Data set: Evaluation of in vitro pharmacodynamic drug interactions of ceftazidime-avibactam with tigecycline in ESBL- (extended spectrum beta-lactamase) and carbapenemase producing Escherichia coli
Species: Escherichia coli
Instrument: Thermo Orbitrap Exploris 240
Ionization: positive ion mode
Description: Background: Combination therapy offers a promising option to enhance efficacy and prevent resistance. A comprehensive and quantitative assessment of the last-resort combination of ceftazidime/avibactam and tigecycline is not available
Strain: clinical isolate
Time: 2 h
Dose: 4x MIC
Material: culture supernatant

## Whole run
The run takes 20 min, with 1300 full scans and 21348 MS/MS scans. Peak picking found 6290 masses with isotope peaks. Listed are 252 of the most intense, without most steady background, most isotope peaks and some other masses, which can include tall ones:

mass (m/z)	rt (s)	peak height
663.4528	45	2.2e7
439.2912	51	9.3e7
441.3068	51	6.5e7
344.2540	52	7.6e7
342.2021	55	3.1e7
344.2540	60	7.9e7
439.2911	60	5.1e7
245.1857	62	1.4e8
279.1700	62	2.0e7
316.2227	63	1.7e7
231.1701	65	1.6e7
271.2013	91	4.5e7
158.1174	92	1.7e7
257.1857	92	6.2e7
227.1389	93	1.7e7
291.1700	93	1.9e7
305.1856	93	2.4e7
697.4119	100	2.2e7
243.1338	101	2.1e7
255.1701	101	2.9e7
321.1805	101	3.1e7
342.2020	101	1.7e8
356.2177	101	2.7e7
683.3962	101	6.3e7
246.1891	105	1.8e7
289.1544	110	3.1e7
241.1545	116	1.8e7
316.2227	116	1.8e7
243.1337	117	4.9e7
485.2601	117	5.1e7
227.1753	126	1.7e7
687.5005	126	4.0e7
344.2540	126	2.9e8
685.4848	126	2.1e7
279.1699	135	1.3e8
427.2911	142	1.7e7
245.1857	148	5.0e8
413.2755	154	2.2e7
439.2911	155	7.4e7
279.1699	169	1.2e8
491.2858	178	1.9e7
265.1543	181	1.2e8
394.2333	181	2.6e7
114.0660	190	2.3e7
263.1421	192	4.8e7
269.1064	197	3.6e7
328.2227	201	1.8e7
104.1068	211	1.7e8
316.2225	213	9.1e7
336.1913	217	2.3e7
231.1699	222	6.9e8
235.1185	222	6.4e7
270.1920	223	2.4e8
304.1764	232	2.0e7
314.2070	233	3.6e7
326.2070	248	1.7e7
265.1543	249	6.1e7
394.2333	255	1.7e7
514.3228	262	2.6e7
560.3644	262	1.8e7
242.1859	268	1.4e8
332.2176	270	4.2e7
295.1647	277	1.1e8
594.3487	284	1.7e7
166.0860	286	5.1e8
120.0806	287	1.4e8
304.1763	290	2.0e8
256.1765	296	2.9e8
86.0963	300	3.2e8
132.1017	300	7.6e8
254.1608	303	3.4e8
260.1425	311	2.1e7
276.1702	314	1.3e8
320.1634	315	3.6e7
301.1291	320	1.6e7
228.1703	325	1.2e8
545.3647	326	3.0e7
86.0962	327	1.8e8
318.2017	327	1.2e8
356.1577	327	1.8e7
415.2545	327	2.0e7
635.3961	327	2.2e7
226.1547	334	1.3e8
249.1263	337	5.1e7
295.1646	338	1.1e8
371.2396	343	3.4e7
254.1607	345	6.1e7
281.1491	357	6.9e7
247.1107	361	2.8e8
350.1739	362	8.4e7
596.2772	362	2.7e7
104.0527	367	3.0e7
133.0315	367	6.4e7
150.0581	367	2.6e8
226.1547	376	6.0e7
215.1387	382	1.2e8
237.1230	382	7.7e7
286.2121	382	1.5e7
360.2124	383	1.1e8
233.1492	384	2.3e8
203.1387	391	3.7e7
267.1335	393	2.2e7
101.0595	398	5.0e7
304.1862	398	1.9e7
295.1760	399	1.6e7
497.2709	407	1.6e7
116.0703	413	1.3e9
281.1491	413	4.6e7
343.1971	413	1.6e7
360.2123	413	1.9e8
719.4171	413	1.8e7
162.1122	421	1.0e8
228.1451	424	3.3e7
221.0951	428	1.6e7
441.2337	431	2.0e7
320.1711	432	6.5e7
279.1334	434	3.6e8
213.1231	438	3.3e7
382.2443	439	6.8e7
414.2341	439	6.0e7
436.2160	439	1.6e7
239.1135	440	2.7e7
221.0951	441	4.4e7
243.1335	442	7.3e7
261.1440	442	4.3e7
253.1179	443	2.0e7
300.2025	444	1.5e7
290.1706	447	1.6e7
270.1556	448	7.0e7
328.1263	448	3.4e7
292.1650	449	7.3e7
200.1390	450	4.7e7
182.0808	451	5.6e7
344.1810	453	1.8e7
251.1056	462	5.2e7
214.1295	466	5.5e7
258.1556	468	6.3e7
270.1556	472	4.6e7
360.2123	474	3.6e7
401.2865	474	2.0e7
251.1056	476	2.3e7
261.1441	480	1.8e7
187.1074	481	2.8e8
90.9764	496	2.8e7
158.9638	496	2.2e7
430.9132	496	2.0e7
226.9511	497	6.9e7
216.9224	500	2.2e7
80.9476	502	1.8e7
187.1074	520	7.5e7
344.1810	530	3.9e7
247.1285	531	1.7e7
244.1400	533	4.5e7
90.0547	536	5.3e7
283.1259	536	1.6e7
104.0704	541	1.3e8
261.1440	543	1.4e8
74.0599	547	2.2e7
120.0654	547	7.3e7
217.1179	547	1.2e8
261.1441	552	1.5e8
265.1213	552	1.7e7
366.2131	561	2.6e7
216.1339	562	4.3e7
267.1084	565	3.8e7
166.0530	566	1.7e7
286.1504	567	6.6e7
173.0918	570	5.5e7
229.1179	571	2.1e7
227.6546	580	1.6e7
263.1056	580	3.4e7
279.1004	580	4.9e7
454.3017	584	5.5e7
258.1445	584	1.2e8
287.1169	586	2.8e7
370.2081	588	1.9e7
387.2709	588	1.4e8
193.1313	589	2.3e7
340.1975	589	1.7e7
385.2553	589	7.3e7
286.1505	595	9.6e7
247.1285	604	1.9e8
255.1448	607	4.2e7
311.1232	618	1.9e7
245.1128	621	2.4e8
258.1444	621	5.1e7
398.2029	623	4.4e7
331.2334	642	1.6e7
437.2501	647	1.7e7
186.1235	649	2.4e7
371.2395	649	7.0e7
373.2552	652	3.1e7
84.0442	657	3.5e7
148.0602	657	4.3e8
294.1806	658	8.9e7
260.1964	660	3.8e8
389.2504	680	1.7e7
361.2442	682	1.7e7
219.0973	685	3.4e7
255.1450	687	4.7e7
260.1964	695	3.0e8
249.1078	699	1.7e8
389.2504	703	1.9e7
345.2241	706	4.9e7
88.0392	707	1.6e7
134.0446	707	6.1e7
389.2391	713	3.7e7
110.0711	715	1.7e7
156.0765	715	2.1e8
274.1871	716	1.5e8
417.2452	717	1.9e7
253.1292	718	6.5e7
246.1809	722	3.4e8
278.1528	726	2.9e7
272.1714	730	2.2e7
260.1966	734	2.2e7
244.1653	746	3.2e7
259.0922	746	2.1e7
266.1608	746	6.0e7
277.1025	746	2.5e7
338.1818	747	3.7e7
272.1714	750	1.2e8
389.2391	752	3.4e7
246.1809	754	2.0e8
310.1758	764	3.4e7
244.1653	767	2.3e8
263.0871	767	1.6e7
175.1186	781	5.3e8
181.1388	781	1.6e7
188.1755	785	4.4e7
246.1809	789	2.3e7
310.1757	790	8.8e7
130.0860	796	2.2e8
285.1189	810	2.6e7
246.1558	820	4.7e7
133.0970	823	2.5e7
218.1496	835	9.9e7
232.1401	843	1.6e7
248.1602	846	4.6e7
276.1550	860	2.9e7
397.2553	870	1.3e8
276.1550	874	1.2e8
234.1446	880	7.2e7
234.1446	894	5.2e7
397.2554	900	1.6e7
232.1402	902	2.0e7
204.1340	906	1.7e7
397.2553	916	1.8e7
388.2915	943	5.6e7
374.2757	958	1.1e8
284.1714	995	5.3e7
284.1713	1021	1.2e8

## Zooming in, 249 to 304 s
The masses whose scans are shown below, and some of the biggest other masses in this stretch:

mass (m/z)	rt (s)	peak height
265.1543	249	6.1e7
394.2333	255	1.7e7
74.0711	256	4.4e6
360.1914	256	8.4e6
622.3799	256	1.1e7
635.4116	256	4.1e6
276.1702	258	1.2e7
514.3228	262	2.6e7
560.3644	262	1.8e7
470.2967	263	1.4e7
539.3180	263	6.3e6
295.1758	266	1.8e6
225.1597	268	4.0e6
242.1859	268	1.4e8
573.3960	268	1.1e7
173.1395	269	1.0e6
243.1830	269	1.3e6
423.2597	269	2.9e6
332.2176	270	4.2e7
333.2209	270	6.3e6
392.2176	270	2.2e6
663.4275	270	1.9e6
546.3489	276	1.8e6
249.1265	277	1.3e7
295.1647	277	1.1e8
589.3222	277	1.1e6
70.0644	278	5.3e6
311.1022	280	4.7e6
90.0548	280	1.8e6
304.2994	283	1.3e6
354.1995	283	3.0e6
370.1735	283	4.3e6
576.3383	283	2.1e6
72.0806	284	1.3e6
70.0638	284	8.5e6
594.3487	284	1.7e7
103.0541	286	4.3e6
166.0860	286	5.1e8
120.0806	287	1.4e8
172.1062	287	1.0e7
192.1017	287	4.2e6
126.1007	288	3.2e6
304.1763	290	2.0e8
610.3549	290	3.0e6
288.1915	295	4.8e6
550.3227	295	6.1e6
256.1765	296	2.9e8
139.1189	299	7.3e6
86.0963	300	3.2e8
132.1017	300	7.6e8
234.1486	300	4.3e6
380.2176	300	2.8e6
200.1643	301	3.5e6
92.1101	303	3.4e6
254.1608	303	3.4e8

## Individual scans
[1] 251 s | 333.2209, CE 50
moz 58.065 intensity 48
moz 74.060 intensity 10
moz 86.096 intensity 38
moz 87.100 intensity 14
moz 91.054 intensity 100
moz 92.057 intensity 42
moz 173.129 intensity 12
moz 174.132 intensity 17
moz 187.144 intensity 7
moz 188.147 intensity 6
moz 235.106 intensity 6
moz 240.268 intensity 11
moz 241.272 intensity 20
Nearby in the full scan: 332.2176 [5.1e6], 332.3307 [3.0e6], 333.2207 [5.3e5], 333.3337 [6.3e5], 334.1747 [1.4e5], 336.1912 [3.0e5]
C15H30N3O5+; most likely C15H29N3O5 as [M+H]+. No structure assigned. The selected precursor is its M+1 isotope peak. Confidence 0.93. The spectrum may be mixed.

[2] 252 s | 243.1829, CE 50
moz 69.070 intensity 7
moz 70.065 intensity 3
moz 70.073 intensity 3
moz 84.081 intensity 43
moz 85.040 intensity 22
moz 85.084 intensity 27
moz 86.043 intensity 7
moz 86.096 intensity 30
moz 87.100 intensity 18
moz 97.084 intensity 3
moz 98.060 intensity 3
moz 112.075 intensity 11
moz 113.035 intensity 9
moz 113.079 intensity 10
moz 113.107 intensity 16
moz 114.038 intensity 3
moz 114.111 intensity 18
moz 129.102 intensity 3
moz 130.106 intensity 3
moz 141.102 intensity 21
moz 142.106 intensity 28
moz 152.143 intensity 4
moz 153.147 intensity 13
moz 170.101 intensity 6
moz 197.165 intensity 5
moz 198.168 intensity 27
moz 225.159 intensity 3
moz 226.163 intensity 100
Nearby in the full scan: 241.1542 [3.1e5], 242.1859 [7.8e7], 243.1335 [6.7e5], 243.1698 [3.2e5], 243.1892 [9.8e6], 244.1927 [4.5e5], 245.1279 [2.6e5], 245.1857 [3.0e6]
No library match. No formula scored well. Low-mass fragments fit 141.102 C7H13N2O+, 113.107 C6H13N2+, 113.035 C4H5N2O2+, 112.075 C6H10NO+, 86.096 C5H12N+, 85.040 C3H5N2O+, 84.081 C5H10N+, 69.070 C5H9+. The spectrum may be mixed.

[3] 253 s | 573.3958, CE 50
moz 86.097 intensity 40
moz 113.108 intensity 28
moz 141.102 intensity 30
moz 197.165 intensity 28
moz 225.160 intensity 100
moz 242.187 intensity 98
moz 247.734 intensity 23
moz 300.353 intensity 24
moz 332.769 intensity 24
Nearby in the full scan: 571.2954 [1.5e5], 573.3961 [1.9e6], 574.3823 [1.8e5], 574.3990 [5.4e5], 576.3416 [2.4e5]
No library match. Candidate ion formulas, none certain: C27H53N6O7+, score 0.23. Low-mass fragments fit 141.102 C7H13N2O+, 113.108 C6H13N2+, 86.097 C5H12N+.

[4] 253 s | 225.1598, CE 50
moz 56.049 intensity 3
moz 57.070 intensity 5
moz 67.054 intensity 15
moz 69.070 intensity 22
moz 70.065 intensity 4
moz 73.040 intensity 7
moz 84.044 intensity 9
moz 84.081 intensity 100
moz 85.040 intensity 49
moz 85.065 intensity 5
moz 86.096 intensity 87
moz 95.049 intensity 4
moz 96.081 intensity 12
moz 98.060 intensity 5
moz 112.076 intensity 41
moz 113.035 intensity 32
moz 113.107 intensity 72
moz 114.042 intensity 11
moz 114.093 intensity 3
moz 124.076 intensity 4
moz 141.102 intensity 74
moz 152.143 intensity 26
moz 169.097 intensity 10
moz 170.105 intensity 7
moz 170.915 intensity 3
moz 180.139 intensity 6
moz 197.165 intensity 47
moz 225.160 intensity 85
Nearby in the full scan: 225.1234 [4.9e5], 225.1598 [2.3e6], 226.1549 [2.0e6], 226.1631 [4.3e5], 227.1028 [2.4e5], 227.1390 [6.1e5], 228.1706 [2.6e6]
C12H21N2O2+; most likely C12H20N2O2 as [M+H]+. No structure assigned. Confidence 0.80.
Assigned peaks: 225.160 precursor; 197.165 C11H21N2O+ loss of CO; 169.097 C8H13N2O2+ loss of C4H8; 152.143 C10H18N+ loss of C2H3NO2; 141.102 C7H13N2O+ loss of C5H8O; 124.076 C7H10NO+ loss of C5H11NO; 113.107 C6H13N2+ loss of C6H8O2; 113.035 C4H5N2O2+ loss of C8H16; 112.076 C6H10NO+ loss of C6H11NO; 98.060 C5H8NO+ loss of C7H13NO; 96.081 C6H10N+ loss of C6H11NO2; 95.049 C6H7O+ loss of C6H14N2O; 86.096 C5H12N+ loss of C7H9NO2; 85.065 C5H9O+ loss of C7H12N2O; 85.040 C3H5N2O+ loss of C9H16O; 84.081 C5H10N+ loss of C7H11NO2; 84.044 C4H6NO+ loss of C8H15NO; 73.040 C2H5N2O+ loss of C10H16O; 69.070 C5H9+ loss of C7H12N2O2; 67.054 C5H7+ loss of C7H14N2O2; 57.070 C4H9+ loss of C8H12N2O2

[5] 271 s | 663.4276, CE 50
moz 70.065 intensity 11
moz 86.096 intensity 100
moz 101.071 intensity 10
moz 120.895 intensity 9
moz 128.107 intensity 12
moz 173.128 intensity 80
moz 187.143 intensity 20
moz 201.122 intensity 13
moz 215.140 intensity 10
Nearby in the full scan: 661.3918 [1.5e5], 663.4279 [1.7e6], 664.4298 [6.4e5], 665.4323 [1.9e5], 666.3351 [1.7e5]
Ion formula probably C30H59N6O10+. Confidence 0.63.
Assigned peaks: 173.128 C8H17N2O2+; 128.107 C7H14NO+; 101.071 C4H9N2O+; 86.096 C5H12N+; 70.065 C4H8N+
Structure candidates for C15H29N3O5 [2M+H]+, most likely first: Thr-Val-Leu, CC(C)CC(NC(=O)C(NC(=O)C(N)C(C)O)C(C)C)C(=O)O, p=0.12; not listed, p=0.88

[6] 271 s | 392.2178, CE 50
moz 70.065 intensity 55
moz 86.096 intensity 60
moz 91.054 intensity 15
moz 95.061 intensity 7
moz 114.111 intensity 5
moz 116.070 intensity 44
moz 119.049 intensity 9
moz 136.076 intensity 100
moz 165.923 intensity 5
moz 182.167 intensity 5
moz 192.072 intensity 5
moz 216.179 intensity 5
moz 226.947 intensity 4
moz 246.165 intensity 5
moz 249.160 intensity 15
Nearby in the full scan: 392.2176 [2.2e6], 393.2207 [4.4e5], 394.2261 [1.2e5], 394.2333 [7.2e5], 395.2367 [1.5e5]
Tentatively Tyr-Ile-Pro, CCC(C)C(NC(=O)C(N)Cc1ccc(O)cc1)C(=O)N1CCCC1C(=O)O or a related isomer (C20H29N3O5, [M+H]+). Confidence 0.53. Class: Carboxylic acids and derivatives.
Assigned peaks: 249.160 C14H21N2O2+ loss of C6H9NO3; 136.076 C8H10NO+; 119.049 C8H7O+; 116.070 C5H10NO2+; 95.061 C5H7N2+; 91.054 C7H7+; 86.096 C5H12N+; 70.065 C4H8N+
Structure candidates for C20H29N3O5 [M+H]+, most likely first: Tyr-Ile-Pro, CCC(C)C(NC(=O)C(N)Cc1ccc(O)cc1)C(=O)N1CCCC1C(=O)O, p=0.25; Tyr-Leu-Pro, CC(C)CC(NC(=O)C(N)Cc1ccc(O)cc1)C(=O)N1CCCC1C(=O)O, p=0.05; Leu-Tyr-Pro, CC(C)CC(N)C(=O)NC(Cc1ccc(O)cc1)C(=O)N1CCCC1C(=O)O, p=0.03; Ile-Tyr-Pro, CCC(C)C(N)C(=O)NC(Cc1ccc(O)cc1)C(=O)N1CCCC1C(=O)O, p=0.03; not listed, p=0.64

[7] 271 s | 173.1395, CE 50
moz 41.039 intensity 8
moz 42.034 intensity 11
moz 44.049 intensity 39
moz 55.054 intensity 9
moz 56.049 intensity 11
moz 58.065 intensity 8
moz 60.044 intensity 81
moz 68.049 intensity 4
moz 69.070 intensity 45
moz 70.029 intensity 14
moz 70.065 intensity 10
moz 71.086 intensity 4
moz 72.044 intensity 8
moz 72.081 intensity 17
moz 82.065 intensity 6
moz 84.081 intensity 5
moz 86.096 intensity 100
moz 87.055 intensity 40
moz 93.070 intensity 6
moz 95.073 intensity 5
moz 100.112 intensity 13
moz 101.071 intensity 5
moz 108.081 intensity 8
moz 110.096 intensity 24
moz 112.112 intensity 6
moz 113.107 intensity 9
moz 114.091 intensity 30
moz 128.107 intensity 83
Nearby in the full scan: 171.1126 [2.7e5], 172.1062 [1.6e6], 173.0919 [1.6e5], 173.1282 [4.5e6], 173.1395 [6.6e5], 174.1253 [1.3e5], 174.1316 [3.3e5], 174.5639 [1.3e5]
C7H17N4O+; most likely C7H16N4O as [M+H]+. No structure assigned. Confidence 0.89. The spectrum may be mixed.
Assigned peaks: 114.091 C6H12NO+ loss of CH5N3; 113.107 C6H13N2+ loss of CH4N2O; 101.071 C4H9N2O+ loss of C3H8N2; 100.112 C6H14N+ loss of CH3N3O; 87.055 C3H7N2O+ loss of C4H10N2; 86.096 C5H12N+ loss of C2H5N3O; 84.081 C5H10N+ loss of C2H7N3O; 82.065 C5H8N+ loss of C2H9N3O; 72.081 C4H10N+ loss of C3H7N3O; 72.044 C3H6NO+ loss of C4H11N3; 71.086 C5H11+ loss of C2H6N4O; 70.065 C4H8N+ loss of C3H9N3O; 70.029 C3H4NO+ loss of C4H13N3; 69.070 C5H9+ loss of C2H8N4O; 68.049 C4H6N+ loss of C3H11N3O; 60.044 C2H6NO+ loss of C5H11N3; 58.065 C3H8N+ loss of C4H9N3O; 56.049 C3H6N+ loss of C4H11N3O; 55.054 C4H7+ loss of C3H10N4O; 44.049 C2H6N+ loss of C5H11N3O; 42.034 C2H4N+ loss of C5H13N3O; 41.039 C3H5+ loss of C4H12N4O

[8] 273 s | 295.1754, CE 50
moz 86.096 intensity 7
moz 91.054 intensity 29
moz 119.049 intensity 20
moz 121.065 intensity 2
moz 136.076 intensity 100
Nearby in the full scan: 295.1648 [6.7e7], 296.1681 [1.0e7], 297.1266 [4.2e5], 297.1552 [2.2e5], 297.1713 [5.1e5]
Ion formula probably C14H23N4O3+. Confidence 0.64. The spectrum may be mixed.
Assigned peaks: 136.076 C8H10NO+ loss of C6H13N3O2; 119.049 C8H7O+ loss of C6H16N4O2; 91.054 C7H7+; 86.096 C5H12N+

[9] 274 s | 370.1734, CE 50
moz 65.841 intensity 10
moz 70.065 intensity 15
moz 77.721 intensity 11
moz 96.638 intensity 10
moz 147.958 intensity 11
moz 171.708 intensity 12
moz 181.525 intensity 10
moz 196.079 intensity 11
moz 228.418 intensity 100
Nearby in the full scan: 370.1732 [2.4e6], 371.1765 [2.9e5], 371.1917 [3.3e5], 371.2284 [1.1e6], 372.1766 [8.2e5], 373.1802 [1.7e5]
Ion formula probably C15H29KN3O5+. Another ion of the same compound would help confirm this. Some main peaks are unassigned, so the spectrum may be mixed.

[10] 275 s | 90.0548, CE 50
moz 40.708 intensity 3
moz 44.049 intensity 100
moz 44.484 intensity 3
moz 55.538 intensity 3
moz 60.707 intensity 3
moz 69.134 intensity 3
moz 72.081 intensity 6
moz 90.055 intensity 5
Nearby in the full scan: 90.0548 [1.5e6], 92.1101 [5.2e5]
Composition C3H8NO2+; not identified further. Confidence 1.00. Class: Carboxylic acids and derivatives. May be an in-source fragment.
Assigned peaks: 90.055 precursor; 44.049 C2H6N+ loss of CH2O2

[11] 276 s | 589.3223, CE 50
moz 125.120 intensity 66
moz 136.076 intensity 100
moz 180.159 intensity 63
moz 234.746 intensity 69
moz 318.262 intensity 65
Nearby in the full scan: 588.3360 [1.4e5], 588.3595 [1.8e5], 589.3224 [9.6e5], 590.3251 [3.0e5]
Likely H-Tyr-Leu-OH, CC(C)CC(NC(=O)C(N)Cc1ccc(O)cc1)C(=O)O or a close isomer (C15H22N2O4, [2M+H]+). Another ion of the same compound would help confirm this. Confidence 0.74.
Assigned peaks: 136.076 C8H10NO+

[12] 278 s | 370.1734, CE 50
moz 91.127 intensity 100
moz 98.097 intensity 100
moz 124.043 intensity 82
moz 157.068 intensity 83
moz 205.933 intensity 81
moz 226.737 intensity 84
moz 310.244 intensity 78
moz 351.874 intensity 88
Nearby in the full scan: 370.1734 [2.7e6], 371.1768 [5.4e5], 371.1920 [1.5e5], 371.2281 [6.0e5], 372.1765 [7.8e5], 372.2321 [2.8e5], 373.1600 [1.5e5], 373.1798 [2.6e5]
Composition C15H29KN3O5+; not identified further. Another ion of the same compound would help confirm this. Some main peaks are unassigned, so the spectrum may be mixed.

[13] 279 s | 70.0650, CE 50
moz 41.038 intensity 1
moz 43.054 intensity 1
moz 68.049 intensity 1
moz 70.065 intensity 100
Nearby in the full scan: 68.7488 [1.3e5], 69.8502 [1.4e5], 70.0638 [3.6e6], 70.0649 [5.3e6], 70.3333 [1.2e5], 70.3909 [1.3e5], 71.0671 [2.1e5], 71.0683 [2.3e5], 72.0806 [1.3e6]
Composition C4H8N+; not identified further. Confidence 0.99.
Assigned peaks: 70.065 precursor; 43.054 C3H7+ loss of HCN; 41.038 C3H5+ loss of CH3N

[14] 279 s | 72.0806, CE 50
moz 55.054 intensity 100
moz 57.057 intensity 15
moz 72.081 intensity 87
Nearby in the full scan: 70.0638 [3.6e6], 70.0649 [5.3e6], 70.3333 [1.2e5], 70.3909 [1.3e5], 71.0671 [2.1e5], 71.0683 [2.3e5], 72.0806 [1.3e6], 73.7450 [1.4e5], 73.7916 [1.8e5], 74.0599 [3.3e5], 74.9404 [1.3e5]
Composition C4H10N+; not identified further. May be an in-source fragment. Confidence 1.00.
Assigned peaks: 72.081 precursor; 55.054 C4H7+ loss of NH3

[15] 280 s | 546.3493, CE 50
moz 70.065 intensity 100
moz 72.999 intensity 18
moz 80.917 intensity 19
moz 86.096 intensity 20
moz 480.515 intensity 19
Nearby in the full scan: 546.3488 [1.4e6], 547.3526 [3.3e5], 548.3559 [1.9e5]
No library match. No formula scored well. Low-mass fragments fit 86.096 C5H12N+, 70.065 C4H8N+.

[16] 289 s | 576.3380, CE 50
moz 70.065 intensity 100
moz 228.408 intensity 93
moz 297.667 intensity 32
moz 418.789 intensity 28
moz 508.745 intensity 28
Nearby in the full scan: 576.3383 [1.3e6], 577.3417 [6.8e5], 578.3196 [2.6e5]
Ion formula probably C29H46N5O7+. This scan alone may not settle the call. Some main peaks are unassigned, so the spectrum may be mixed.

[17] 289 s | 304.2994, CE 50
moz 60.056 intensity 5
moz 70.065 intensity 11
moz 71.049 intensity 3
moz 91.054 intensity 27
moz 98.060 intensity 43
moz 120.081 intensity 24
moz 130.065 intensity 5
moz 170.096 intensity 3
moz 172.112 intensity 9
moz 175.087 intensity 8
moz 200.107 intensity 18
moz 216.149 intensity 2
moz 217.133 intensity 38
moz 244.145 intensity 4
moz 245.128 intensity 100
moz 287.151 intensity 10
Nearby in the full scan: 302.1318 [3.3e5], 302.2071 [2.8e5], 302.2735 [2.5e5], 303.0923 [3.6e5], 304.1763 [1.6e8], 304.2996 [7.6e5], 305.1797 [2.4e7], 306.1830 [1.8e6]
Ion formula probably C21H38N+. Some main peaks are unassigned, so the spectrum may be mixed. The spectrum may be mixed.

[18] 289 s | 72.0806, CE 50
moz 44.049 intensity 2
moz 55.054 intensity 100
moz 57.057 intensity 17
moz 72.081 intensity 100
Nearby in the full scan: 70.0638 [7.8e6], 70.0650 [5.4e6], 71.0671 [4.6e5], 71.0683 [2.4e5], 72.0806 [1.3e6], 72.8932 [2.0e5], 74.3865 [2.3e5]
Composition C4H10N+; not identified further. May be an in-source fragment. Confidence 1.00.
Assigned peaks: 72.081 precursor; 55.054 C4H7+ loss of NH3

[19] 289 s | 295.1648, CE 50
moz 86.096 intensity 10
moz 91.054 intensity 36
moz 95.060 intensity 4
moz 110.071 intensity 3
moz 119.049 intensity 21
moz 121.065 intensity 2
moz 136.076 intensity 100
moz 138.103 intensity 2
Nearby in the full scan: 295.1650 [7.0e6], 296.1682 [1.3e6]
This mass peaks at the same time as that of scan 11, and together they fit one molecule, C15H22N2O4, as [2M+H]+ there and [M+H]+ here. Going by this scan only: Level 2: H-Tyr-Ile-OH | C15H22N2O4 | [M+H]+ | CCC(C)C(NC(=O)C(N)Cc1ccc(O)cc1)C(=O)O The spectrum does not separate it from H-Tyr-Leu-OH (CC(C)CC(NC(=O)C(N)Cc1ccc(O)cc1)C(=O)O). Class: Carboxylic acids and derivatives.
Assigned peaks: 136.076 C8H10NO+ loss of C7H13NO3; 121.065 C8H9O+ loss of C7H14N2O3; 119.049 C8H7O+ loss of C7H16N2O3; 91.054 C7H7+; 86.096 C5H12N+

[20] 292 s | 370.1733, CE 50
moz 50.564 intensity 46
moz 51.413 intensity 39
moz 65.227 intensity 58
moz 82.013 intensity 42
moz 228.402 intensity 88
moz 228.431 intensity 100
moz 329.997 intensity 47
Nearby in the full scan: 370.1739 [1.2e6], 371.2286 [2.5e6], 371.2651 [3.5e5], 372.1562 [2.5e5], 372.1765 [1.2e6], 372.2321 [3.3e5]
Composition C15H29KN3O5+; not identified further. Another ion of the same compound would help confirm this. Some main peaks are unassigned, so the spectrum may be mixed.

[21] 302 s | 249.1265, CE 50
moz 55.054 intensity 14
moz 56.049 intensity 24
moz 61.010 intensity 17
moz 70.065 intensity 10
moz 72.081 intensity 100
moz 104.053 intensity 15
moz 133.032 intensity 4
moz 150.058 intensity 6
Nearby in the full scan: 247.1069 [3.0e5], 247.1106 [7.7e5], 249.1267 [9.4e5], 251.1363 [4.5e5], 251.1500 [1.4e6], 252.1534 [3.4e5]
Level 3: C10H20N2O3S | [M+H]+ | CSCCC(NC(=O)C(N)C(C)C)C(=O)O or isomer.
Assigned peaks: 150.058 C5H12NO2S+ loss of C5H9NO; 133.032 C5H9O2S+ loss of C5H12N2O; 104.053 C4H10NS+ loss of C6H11NO3; 72.081 C4H10N+ loss of C6H11NO3S; 70.065 C4H8N+ loss of C6H13NO3S; 56.049 C3H6N+ loss of C7H15NO3S; 55.054 C4H7+ loss of C6H14N2O3S

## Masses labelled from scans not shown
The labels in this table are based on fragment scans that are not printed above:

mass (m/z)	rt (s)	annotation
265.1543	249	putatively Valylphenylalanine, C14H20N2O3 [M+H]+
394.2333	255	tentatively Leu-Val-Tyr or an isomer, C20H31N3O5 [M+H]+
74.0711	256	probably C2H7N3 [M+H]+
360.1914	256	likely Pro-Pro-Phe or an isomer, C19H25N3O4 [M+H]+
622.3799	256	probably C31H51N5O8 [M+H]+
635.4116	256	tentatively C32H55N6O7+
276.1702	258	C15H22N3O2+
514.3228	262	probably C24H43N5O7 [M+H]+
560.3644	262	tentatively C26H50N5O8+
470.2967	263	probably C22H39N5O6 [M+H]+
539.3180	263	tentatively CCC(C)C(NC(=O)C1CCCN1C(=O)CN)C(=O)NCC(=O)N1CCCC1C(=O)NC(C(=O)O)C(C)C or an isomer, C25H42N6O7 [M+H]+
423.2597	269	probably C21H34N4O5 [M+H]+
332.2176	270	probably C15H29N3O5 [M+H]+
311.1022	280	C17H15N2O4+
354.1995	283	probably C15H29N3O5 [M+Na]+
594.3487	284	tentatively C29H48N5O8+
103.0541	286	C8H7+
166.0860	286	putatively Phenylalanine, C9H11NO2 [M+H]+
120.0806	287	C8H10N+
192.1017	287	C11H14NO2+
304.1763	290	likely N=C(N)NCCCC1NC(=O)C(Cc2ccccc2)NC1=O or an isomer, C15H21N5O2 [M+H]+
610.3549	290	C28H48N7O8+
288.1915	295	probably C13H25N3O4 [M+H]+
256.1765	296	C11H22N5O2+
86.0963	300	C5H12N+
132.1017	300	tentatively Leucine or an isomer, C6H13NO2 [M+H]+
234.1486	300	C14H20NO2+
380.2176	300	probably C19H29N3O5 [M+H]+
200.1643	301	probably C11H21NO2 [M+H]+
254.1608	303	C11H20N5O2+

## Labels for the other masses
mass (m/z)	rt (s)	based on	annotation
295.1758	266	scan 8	tentatively C14H23N4O3+ (the spectrum may be mixed)
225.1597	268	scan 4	probably C12H20N2O2 [M+H]+
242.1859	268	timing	probably [M+NH4]+ of the molecule that gives 225.1597 (C12H20N2O2)
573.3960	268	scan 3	unknown
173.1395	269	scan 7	probably C7H16N4O [M+H]+ (the spectrum may be mixed)
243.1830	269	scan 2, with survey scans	probably an isotope peak of 242.1859
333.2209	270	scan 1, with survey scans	probably an isotope peak of 332.2176
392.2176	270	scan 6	tentatively Tyr-Ile-Pro or an isomer, C20H29N3O5 [M+H]+
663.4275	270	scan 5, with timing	probably [2M+H]+ of the molecule that gives 332.2176 (C15H29N3O5)
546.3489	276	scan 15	unknown
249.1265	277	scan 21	tentatively CSCCC(NC(=O)C(N)C(C)C)C(=O)O or an isomer, C10H20N2O3S [M+H]+
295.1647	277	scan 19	putatively H-Tyr-Ile-OH or an isomer, C15H22N2O4 [M+H]+
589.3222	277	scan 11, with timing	likely H-Tyr-Leu-OH or an isomer, C15H22N2O4 [2M+H]+, though it may just be [2M+H]+ of the molecule that gives 295.1647 (putatively H-Tyr-Ile-OH or an isomer)
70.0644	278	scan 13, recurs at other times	C4H8N+ (perhaps background, or a peak's tail)
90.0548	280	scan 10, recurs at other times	C3H8NO2+ (perhaps background, or a peak's tail)
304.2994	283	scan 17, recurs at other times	tentatively C21H38N+ (the spectrum may be mixed) (perhaps background, or a peak's tail)
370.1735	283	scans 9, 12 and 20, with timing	probably [M+K]+ of the molecule that gives 354.1995 (C15H29N3O5)
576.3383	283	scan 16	tentatively C29H46N5O7+ (the spectrum may be mixed)
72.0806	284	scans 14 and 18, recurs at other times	C4H10N+ (perhaps background, or a peak's tail)
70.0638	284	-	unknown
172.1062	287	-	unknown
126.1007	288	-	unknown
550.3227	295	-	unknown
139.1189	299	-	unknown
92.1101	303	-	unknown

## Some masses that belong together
- At 268 s, 2 masses probably come from one molecule, C12H20N2O2: 225.1597 [M+H]+ and 242.1859 [M+NH4]+.
- At 270 s, 2 masses probably come from one molecule, C15H29N3O5: 332.2176 [M+H]+ and 663.4275 [2M+H]+.
- At 283 s, 2 masses probably come from one molecule, C15H29N3O5: 354.1995 [M+Na]+ and 370.1735 [M+K]+.